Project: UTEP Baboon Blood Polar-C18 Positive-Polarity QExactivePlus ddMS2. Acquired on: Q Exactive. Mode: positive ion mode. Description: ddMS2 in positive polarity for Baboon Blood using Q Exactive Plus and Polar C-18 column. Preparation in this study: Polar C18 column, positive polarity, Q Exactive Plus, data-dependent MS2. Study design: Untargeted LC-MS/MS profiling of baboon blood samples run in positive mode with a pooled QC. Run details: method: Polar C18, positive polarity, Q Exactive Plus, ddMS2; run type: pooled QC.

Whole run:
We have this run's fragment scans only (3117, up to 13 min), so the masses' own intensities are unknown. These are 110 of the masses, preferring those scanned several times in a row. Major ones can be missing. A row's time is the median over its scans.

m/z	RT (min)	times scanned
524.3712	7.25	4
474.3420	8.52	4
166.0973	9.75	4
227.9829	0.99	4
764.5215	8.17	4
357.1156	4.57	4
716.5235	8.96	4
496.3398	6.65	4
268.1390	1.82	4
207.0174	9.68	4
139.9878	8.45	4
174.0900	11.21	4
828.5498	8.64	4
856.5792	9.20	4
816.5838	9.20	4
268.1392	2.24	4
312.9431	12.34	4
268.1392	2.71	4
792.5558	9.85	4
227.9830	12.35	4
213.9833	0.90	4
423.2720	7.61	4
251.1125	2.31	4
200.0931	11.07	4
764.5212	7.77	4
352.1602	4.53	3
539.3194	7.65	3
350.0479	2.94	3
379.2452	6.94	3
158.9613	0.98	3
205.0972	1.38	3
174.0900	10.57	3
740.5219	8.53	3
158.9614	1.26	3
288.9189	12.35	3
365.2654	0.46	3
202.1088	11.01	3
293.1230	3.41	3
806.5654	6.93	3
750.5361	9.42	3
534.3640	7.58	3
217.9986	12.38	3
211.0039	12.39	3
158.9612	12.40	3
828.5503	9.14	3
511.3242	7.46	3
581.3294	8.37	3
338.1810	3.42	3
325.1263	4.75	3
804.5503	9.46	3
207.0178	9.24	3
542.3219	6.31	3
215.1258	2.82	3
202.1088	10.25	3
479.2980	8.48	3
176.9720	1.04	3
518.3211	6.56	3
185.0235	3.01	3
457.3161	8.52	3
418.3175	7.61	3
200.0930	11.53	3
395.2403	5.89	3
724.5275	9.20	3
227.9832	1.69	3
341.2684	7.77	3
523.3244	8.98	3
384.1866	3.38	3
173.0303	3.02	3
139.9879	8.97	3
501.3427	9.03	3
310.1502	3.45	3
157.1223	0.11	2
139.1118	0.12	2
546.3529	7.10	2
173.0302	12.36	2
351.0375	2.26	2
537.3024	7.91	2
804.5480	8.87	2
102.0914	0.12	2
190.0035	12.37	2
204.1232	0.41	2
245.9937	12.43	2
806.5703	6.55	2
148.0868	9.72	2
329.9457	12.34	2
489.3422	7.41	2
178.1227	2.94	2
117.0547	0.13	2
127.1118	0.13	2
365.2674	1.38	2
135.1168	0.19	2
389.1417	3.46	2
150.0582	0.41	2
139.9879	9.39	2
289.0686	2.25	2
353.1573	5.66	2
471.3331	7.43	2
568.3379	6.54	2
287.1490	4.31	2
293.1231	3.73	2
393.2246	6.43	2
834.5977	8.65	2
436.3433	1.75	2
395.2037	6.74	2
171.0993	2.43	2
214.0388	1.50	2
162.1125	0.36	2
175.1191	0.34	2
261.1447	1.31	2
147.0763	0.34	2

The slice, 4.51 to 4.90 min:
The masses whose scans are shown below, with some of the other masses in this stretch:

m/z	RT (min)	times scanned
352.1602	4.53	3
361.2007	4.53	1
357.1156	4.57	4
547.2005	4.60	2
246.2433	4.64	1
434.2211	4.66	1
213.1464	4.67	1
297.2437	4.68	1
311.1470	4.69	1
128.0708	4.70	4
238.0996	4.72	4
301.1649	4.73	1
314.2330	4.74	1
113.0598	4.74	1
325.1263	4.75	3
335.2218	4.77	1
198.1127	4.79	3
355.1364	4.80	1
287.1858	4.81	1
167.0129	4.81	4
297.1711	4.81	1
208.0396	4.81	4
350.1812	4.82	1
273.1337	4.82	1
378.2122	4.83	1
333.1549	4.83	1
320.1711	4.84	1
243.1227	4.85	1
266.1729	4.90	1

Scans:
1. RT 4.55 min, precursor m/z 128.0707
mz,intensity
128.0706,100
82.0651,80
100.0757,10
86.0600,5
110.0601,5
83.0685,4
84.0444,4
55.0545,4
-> Ion formula C6H10NO2+; adduct and structure open. Confidence 1.00. Likely class: Carboxylic acids and derivatives.
Peak assignments:
- 55.0545 C4H7+ loss of C2H3NO2
- 82.0651 C5H8N+ loss of CH2O2
- 84.0444 C4H6NO+ loss of C2H4O
- 86.0600 C4H8NO+ loss of C2H2O
- 100.0757 C5H10NO+ loss of CO
- 110.0601 C6H8NO+ loss of H2O
- 128.0706 C6H10NO2+ (precursor)

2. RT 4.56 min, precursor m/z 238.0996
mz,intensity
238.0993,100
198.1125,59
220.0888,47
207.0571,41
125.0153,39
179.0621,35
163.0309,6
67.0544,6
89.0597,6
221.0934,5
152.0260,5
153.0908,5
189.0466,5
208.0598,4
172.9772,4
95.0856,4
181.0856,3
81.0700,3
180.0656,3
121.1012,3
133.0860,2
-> Likely Ketamine, CNC1(c2ccccc2Cl)CCCCC1=O (C13H16ClNO, [M+H]+). Confidence 0.83. Likely class: Benzene and substituted derivatives.
Structure candidates for C13H16ClNO [M+H]+, most likely first:
- Ketamine, CNC1(c2ccccc2Cl)CCCCC1=O (0.83)
- 1-(2-Chloro-N-methylbenzimidoyl)cyclopentanol, CN=C(c1ccccc1Cl)C1(O)CCCC1 (0.05)
- 1-(2-chlorophenyl)-2-methyliminocyclohexan-1-ol, CN=C1CCCCC1(O)c1ccccc1Cl (0.04)
- none of these (0.08)
Peak assignments:
- 67.0544 C5H7+
- 81.0700 C6H9+
- 95.0856 C7H11+
- 121.1012 C9H13+
- 125.0153 C7H6Cl+ chlorobenzyl
- 152.0260 C8H7ClN+ loss of C5H10O
- 163.0309 C10H8Cl+ loss of C3H9NO
- 179.0621 C11H12Cl+ loss of C2H5NO
- 189.0466 C12H10Cl+
- 207.0571 C12H12ClO+ loss of CH5N
- 220.0888 C13H15ClN+ loss of H2O
- 238.0993 C13H17ClNO+ (precursor)

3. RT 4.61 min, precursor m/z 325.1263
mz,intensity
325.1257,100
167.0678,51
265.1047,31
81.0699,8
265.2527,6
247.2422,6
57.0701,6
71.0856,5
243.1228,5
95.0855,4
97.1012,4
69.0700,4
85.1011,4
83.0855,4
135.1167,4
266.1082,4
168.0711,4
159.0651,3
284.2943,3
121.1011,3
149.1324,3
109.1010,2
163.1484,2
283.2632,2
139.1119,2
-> Tentative composition C14H22NaO7+. Confidence 0.68.
Peak assignments:
- 57.0701 C4H9+
- 69.0700 C5H9+
- 71.0856 C5H11+
- 81.0699 C6H9+
- 83.0855 C6H11+
- 85.1011 C6H13+
- 95.0855 C7H11+
- 97.1012 C7H13+
- 109.1010 C8H13+
- 121.1011 C9H13+
- 135.1167 C10H15+
- 139.1119 C9H15O+
- 149.1324 C11H17+
- 159.0651 C7H11O4+
- 163.1484 C12H19+
- 167.0678 C7H12NaO3+
- 243.1228 C12H19O5+ loss of C2H3NaO2
- 265.1047 C12H18NaO5+ loss of C2H4O2
- 325.1257 C14H22NaO7+ (precursor)

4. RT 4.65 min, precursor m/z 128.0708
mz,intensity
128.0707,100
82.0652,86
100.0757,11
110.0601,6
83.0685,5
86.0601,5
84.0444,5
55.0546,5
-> Ion formula C6H10NO2+; adduct and structure open. Confidence 1.00. Likely class: Carboxylic acids and derivatives.
Peak assignments:
- 55.0546 C4H7+ loss of C2H3NO2
- 82.0652 C5H8N+ loss of CH2O2
- 84.0444 C4H6NO+ loss of C2H4O
- 86.0601 C4H8NO+ loss of C2H2O
- 100.0757 C5H10NO+ loss of CO
- 110.0601 C6H8NO+ loss of H2O
- 128.0707 C6H10NO2+ (precursor)

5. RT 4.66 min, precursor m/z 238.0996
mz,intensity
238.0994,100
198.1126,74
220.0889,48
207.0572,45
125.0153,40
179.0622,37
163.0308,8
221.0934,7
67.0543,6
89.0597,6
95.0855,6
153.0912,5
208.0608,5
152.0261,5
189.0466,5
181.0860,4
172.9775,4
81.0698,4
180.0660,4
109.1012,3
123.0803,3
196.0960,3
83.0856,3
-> Likely Ketamine, CNC1(c2ccccc2Cl)CCCCC1=O (C13H16ClNO, [M+H]+). Confidence 0.83. Likely class: Benzene and substituted derivatives.
Structure candidates for C13H16ClNO [M+H]+, most likely first:
- Ketamine, CNC1(c2ccccc2Cl)CCCCC1=O (0.83)
- 1-(2-Chloro-N-methylbenzimidoyl)cyclopentanol, CN=C(c1ccccc1Cl)C1(O)CCCC1 (0.05)
- 1-(2-chlorophenyl)-2-methyliminocyclohexan-1-ol, CN=C1CCCCC1(O)c1ccccc1Cl (0.04)
- none of these (0.08)
Peak assignments:
- 67.0543 C5H7+
- 81.0698 C6H9+
- 83.0856 C6H11+
- 95.0855 C7H11+
- 109.1012 C8H13+
- 123.0803 C8H11O+
- 125.0153 C7H6Cl+ chlorobenzyl
- 152.0261 C8H7ClN+ loss of C5H10O
- 163.0308 C10H8Cl+ loss of C3H9NO
- 179.0622 C11H12Cl+ loss of C2H5NO
- 189.0466 C12H10Cl+
- 207.0572 C12H12ClO+ loss of CH5N
- 220.0889 C13H15ClN+ loss of H2O
- 238.0994 C13H17ClNO+ (precursor)

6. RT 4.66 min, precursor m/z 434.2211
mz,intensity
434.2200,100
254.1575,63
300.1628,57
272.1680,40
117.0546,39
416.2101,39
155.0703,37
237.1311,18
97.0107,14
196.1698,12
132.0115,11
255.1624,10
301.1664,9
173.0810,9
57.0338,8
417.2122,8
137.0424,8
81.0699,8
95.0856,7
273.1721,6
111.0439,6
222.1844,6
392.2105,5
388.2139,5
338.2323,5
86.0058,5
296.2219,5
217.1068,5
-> Losses from the precursor: H2O to 416.2101, C6H10O5 to 272.1680, C6H12O6 to 254.1575. Tentative formulas, best first: C20H36NO7S+, score 0.50. The first would be C20H35NO7S as [M+H]+. If C20H36NO7S+: fragments: 416.2101 C20H34NO6S+, 392.2105 C18H34NO6S+, 388.2139 C19H34NO5S+, 338.2323 C19H32NO4+, 300.1628 C15H26NO3S+, 296.2219 C17H30NO3+, 272.1680 C14H26NO2S+, 254.1575 C14H24NOS+, 237.1311 C14H21OS+, 222.1844 C14H24NO+, 217.1068 C10H17O5+, 196.1698 C12H22NO+, 173.0810 C8H13O4+, 155.0703 C8H11O3+, 137.0424 C8H9S+, 132.0115 C4H6NO2S+, 117.0546 C5H9O3+, 111.0439 C6H7O2+, 97.0107 C5H5S+, 95.0856 C7H11+, 86.0058 C3H4NS+, 81.0699 C6H9+, 57.0338 C3H5O+.

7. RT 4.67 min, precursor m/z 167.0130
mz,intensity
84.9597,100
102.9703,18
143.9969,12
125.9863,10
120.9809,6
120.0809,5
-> Reads as inorganic or metal-containing ion. Confidence 0.80.

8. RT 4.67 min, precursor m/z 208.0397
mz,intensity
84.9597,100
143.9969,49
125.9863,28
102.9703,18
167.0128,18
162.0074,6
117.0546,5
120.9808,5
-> Likely calcium adduct ion: CaC7H10N3O2+. Confidence 0.63.

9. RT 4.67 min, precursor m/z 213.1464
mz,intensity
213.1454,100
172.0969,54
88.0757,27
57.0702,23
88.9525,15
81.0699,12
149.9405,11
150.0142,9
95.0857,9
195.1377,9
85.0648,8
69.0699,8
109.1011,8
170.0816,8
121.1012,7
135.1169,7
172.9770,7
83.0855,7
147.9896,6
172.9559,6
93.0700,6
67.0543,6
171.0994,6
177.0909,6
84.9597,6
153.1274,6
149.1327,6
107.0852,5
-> Losses from the precursor: C3H6 to 171.0994. Small ions: 107.0852 C8H11+, 57.0702 C4H9+.

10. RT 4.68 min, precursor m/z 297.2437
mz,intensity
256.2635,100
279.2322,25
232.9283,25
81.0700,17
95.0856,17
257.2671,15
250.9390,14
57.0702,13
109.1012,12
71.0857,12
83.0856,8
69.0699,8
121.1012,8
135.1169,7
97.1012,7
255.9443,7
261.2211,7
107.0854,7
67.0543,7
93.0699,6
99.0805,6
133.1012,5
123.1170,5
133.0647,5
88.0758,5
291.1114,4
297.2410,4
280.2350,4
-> Ion formula C18H33O3+; adduct and structure open. Some main peaks are unassigned, so the spectrum may be mixed.

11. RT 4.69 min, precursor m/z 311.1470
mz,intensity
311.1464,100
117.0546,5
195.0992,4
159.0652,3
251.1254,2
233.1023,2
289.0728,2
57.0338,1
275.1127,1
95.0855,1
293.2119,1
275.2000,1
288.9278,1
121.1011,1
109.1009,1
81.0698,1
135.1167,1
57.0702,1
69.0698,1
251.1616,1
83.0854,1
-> Losses from the precursor: C2H4O2 to 251.1254. Small ions: 135.1167 C10H15+, 121.1011 C9H13+, 117.0546 C5H9O3+, 109.1009 C8H13+, 95.0855 C7H11+, 83.0854 C6H11+, 81.0698 C6H9+, 69.0698 C5H9+, 57.0702 C4H9+, 57.0338 C3H5O+.

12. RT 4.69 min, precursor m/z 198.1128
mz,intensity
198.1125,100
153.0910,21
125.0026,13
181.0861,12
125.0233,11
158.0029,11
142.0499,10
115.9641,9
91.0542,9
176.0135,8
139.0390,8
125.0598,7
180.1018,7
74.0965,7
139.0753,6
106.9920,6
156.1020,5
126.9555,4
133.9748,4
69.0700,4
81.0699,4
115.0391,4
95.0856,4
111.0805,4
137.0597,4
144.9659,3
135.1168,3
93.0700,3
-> Tentative composition C10H16NO3+. Confidence 0.76.
Peak assignments:
- 69.0700 C5H9+
- 74.0965 C4H12N+
- 81.0699 C6H9+
- 91.0542 C7H7+
- 93.0700 C7H9+
- 95.0856 C7H11+
- 111.0805 C7H11O+ loss of C3H5NO2
- 115.0391 C5H7O3+ loss of C5H9N
- 125.0233 C6H5O3+ loss of C4H11N
- 125.0598 C7H9O2+ loss of C3H7NO
- 137.0597 C8H9O2+ loss of C2H7NO
- 139.0390 C7H7O3+ loss of C3H9N
- 139.0753 C8H11O2+ loss of C2H5NO
- 142.0499 C6H8NO3+ loss of C4H8
- 153.0910 C9H13O2+ loss of CH3NO
- 156.1020 C8H14NO2+ loss of C2H2O
- 180.1018 C10H14NO2+ loss of H2O
- 181.0861 C10H13O3+ loss of NH3
- 198.1125 C10H16NO3+ (precursor)

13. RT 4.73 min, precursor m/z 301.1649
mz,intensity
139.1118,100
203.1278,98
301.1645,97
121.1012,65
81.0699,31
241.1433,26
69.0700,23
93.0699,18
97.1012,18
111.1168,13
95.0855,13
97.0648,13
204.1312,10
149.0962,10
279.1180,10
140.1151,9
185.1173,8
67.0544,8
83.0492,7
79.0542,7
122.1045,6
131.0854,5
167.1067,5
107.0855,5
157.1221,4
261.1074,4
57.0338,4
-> Tentative composition C15H25O6+. The call may need more than this one scan. Confidence 0.52.
Peak assignments:
- 57.0338 C3H5O+
- 67.0544 C5H7+
- 69.0700 C5H9+
- 79.0542 C6H7+
- 81.0699 C6H9+
- 83.0492 C5H7O+
- 93.0699 C7H9+
- 95.0855 C7H11+
- 97.0648 C6H9O+
- 97.1012 C7H13+
- 107.0855 C8H11+
- 111.1168 C8H15+
- 121.1012 C9H13+
- 131.0854 C10H11+
- 139.1118 C9H15O+
- 149.0962 C10H13O+
- 157.1221 C9H17O2+
- 167.1067 C10H15O2+
- 185.1173 C10H17O3+
- 203.1278 C10H19O4+ loss of C5H6O2
- 241.1433 C13H21O4+ loss of C2H4O2
- 301.1645 C15H25O6+ (precursor)

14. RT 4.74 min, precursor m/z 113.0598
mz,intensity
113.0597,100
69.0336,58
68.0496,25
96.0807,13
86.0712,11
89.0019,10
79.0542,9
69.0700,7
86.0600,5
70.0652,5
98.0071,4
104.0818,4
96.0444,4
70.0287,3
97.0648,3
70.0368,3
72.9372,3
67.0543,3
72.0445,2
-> Ion formula C6H9O2+; adduct and structure open. This scan alone may not settle the call.

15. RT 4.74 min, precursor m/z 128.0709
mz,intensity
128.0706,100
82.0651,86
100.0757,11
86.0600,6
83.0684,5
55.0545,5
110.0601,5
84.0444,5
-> Ion formula C6H10NO2+; adduct and structure open. Confidence 1.00. Likely class: Carboxylic acids and derivatives.
Peak assignments:
- 55.0545 C4H7+ loss of C2H3NO2
- 82.0651 C5H8N+ loss of CH2O2
- 84.0444 C4H6NO+ loss of C2H4O
- 86.0600 C4H8NO+ loss of C2H2O
- 100.0757 C5H10NO+ loss of CO
- 110.0601 C6H8NO+ loss of H2O
- 128.0706 C6H10NO2+ (precursor)

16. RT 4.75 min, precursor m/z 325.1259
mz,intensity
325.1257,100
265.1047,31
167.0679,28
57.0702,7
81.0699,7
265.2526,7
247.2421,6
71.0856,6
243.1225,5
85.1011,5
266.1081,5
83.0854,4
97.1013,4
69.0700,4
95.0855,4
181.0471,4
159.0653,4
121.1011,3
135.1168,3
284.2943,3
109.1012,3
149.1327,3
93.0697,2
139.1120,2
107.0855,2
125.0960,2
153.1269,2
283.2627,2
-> Tentative composition C14H22NaO7+. Confidence 0.68.
Peak assignments:
- 57.0702 C4H9+
- 69.0700 C5H9+
- 71.0856 C5H11+
- 81.0699 C6H9+
- 83.0854 C6H11+
- 85.1011 C6H13+
- 93.0697 C7H9+
- 95.0855 C7H11+
- 97.1013 C7H13+
- 107.0855 C8H11+
- 109.1012 C8H13+
- 121.1011 C9H13+
- 125.0960 C8H13O+
- 135.1168 C10H15+
- 139.1120 C9H15O+
- 149.1327 C11H17+
- 153.1269 C10H17O+
- 159.0653 C7H11O4+
- 167.0679 C7H12NaO3+
- 181.0471 C7H10NaO4+
- 243.1225 C12H19O5+ loss of C2H3NaO2
- 265.1047 C12H18NaO5+ loss of C2H4O2
- 325.1257 C14H22NaO7+ (precursor)

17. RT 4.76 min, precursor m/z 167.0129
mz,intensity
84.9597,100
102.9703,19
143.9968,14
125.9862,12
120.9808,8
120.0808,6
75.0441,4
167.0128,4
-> Reads as inorganic or metal-containing ion. Confidence 0.80.

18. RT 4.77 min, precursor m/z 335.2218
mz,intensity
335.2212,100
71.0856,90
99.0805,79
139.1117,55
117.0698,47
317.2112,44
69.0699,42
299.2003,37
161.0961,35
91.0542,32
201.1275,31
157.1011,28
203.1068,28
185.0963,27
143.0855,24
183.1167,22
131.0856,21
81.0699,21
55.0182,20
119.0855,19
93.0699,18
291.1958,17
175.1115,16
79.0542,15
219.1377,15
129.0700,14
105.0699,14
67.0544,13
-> Ion formula C20H31O4+; adduct and structure open. Confidence 1.00.
Peak assignments:
- 55.0182 C3H3O+
- 67.0544 C5H7+
- 69.0699 C5H9+
- 71.0856 C5H11+
- 79.0542 C6H7+
- 81.0699 C6H9+
- 91.0542 C7H7+
- 93.0699 C7H9+
- 99.0805 C6H11O+
- 105.0699 C8H9+
- 117.0698 C9H9+
- 119.0855 C9H11+
- 129.0700 C10H9+
- 131.0856 C10H11+
- 139.1117 C9H15O+
- 143.0855 C11H11+
- 157.1011 C12H13+
- 161.0961 C11H13O+
- 175.1115 C12H15O+
- 183.1167 C14H15+
- 201.1275 C14H17O+
- 203.1068 C13H15O2+
- 219.1377 C14H19O2+
- 291.1958 C18H27O3+ loss of C2H4O
- 299.2003 C20H27O2+ loss of 2 H2O
- 317.2112 C20H29O3+ loss of H2O
- 335.2212 C20H31O4+ (precursor)

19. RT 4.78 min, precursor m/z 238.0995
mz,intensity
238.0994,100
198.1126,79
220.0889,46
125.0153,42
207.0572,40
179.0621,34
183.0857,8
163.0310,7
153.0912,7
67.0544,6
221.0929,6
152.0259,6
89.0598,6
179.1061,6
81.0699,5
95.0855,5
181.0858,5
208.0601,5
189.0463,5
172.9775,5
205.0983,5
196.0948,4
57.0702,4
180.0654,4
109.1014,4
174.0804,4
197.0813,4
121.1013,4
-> Likely Ketamine, CNC1(c2ccccc2Cl)CCCCC1=O (C13H16ClNO, [M+H]+). Confidence 0.83. Likely class: Benzene and substituted derivatives.
Structure candidates for C13H16ClNO [M+H]+, most likely first:
- Ketamine, CNC1(c2ccccc2Cl)CCCCC1=O (0.83)
- 1-(2-Chloro-N-methylbenzimidoyl)cyclopentanol, CN=C(c1ccccc1Cl)C1(O)CCCC1 (0.05)
- 1-(2-chlorophenyl)-2-methyliminocyclohexan-1-ol, CN=C1CCCCC1(O)c1ccccc1Cl (0.04)
- none of these (0.08)
Peak assignments:
- 57.0702 C4H9+
- 67.0544 C5H7+
- 81.0699 C6H9+
- 95.0855 C7H11+
- 109.1014 C8H13+
- 121.1013 C9H13+
- 125.0153 C7H6Cl+ chlorobenzyl
- 152.0259 C8H7ClN+ loss of C5H10O
- 163.0310 C10H8Cl+ loss of C3H9NO
- 179.0621 C11H12Cl+ loss of C2H5NO
- 189.0463 C12H10Cl+
- 207.0572 C12H12ClO+ loss of CH5N
- 220.0889 C13H15ClN+ loss of H2O
- 238.0994 C13H17ClNO+ (precursor)

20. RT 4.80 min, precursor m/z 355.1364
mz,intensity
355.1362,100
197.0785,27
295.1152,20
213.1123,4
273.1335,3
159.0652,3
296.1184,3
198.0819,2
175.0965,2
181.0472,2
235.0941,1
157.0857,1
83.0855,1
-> Tentative composition C15H24NaO8+.
Peak assignments:
- 83.0855 C6H11+
- 157.0857 C8H13O3+
- 159.0652 C7H11O4+
- 175.0965 C8H15O4+
- 181.0472 C7H10NaO4+
- 197.0785 C8H14NaO4+
- 213.1123 C11H17O4+
- 235.0941 C11H16NaO4+
- 273.1335 C13H21O6+ loss of C2H3NaO2
- 295.1152 C13H20NaO6+ loss of C2H4O2
- 355.1362 C15H24NaO8+ (precursor)

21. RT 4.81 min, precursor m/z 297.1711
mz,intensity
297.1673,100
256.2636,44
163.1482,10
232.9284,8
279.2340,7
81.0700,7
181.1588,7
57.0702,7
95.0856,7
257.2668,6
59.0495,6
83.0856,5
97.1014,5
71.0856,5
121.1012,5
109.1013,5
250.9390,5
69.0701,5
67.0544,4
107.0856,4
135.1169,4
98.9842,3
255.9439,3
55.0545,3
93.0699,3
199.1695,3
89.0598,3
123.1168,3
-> Small ions: 163.1482 C12H19+, 135.1169 C10H15+, 123.1168 C9H15+, 121.1012 C9H13+, 109.1013 C8H13+, 107.0856 C8H11+, 97.1014 C7H13+, 95.0856 C7H11+, 93.0699 C7H9+, 89.0598 C4H9O2+, 83.0856 C6H11+, 81.0700 C6H9+, 71.0856 C5H11+, 69.0701 C5H9+, 67.0544 C5H7+, 59.0495 C3H7O+, 57.0702 C4H9+, 55.0545 C4H7+.

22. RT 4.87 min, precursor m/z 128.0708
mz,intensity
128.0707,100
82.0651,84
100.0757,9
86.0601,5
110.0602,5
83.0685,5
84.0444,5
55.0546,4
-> Ion formula C6H10NO2+; adduct and structure open. Confidence 1.00. Likely class: Carboxylic acids and derivatives.
Peak assignments:
- 55.0546 C4H7+ loss of C2H3NO2
- 82.0651 C5H8N+ loss of CH2O2
- 84.0444 C4H6NO+ loss of C2H4O
- 86.0601 C4H8NO+ loss of C2H2O
- 100.0757 C5H10NO+ loss of CO
- 110.0602 C6H8NO+ loss of H2O
- 128.0707 C6H10NO2+ (precursor)

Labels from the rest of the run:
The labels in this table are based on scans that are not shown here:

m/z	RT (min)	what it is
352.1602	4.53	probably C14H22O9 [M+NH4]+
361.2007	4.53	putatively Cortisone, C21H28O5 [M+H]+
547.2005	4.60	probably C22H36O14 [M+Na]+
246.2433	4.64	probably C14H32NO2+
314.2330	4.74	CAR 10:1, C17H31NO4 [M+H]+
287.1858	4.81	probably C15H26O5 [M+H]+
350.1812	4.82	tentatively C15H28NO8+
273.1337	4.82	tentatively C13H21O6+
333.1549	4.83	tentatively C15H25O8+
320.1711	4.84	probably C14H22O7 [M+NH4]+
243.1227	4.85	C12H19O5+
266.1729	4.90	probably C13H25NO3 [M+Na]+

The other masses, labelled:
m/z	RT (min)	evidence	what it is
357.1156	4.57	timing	probably [M+Na]+ of the molecule that gives 352.1602 (C14H22O9)
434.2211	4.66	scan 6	unlabelled
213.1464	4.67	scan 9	unlabelled
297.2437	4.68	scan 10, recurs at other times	probably C18H33O3+ (the spectrum may be mixed) (perhaps background, or a peak's tail)
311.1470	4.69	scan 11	unlabelled
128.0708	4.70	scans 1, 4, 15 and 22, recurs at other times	C6H10NO2+ (perhaps background, or a peak's tail)
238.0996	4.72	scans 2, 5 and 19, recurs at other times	likely Ketamine, C13H16ClNO [M+H]+ (perhaps background, or a peak's tail)
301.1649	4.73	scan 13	tentatively C15H25O6+
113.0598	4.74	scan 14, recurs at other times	probably C6H9O2+ (perhaps background, or a peak's tail)
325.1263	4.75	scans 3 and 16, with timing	probably [M+Na]+ of the molecule that gives 320.1711 (C14H22O7)
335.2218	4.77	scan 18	C20H31O4+
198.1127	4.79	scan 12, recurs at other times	tentatively C10H16NO3+ (perhaps background, or a peak's tail)
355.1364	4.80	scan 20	tentatively C15H24NaO8+
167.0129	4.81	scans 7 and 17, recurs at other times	probably an inorganic or metal-containing ion (perhaps background, or a peak's tail)
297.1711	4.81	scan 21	unlabelled
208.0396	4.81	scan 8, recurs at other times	probably a calcium adduct ion (perhaps background, or a peak's tail)
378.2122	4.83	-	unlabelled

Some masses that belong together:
- At 4.53 min, 2 masses probably come from one molecule, C14H22O9: 352.1602 [M+NH4]+ and 357.1156 [M+Na]+.
- At 4.84 min, 2 masses probably come from one molecule, C14H22O7: 320.1711 [M+NH4]+ and 325.1263 [M+Na]+.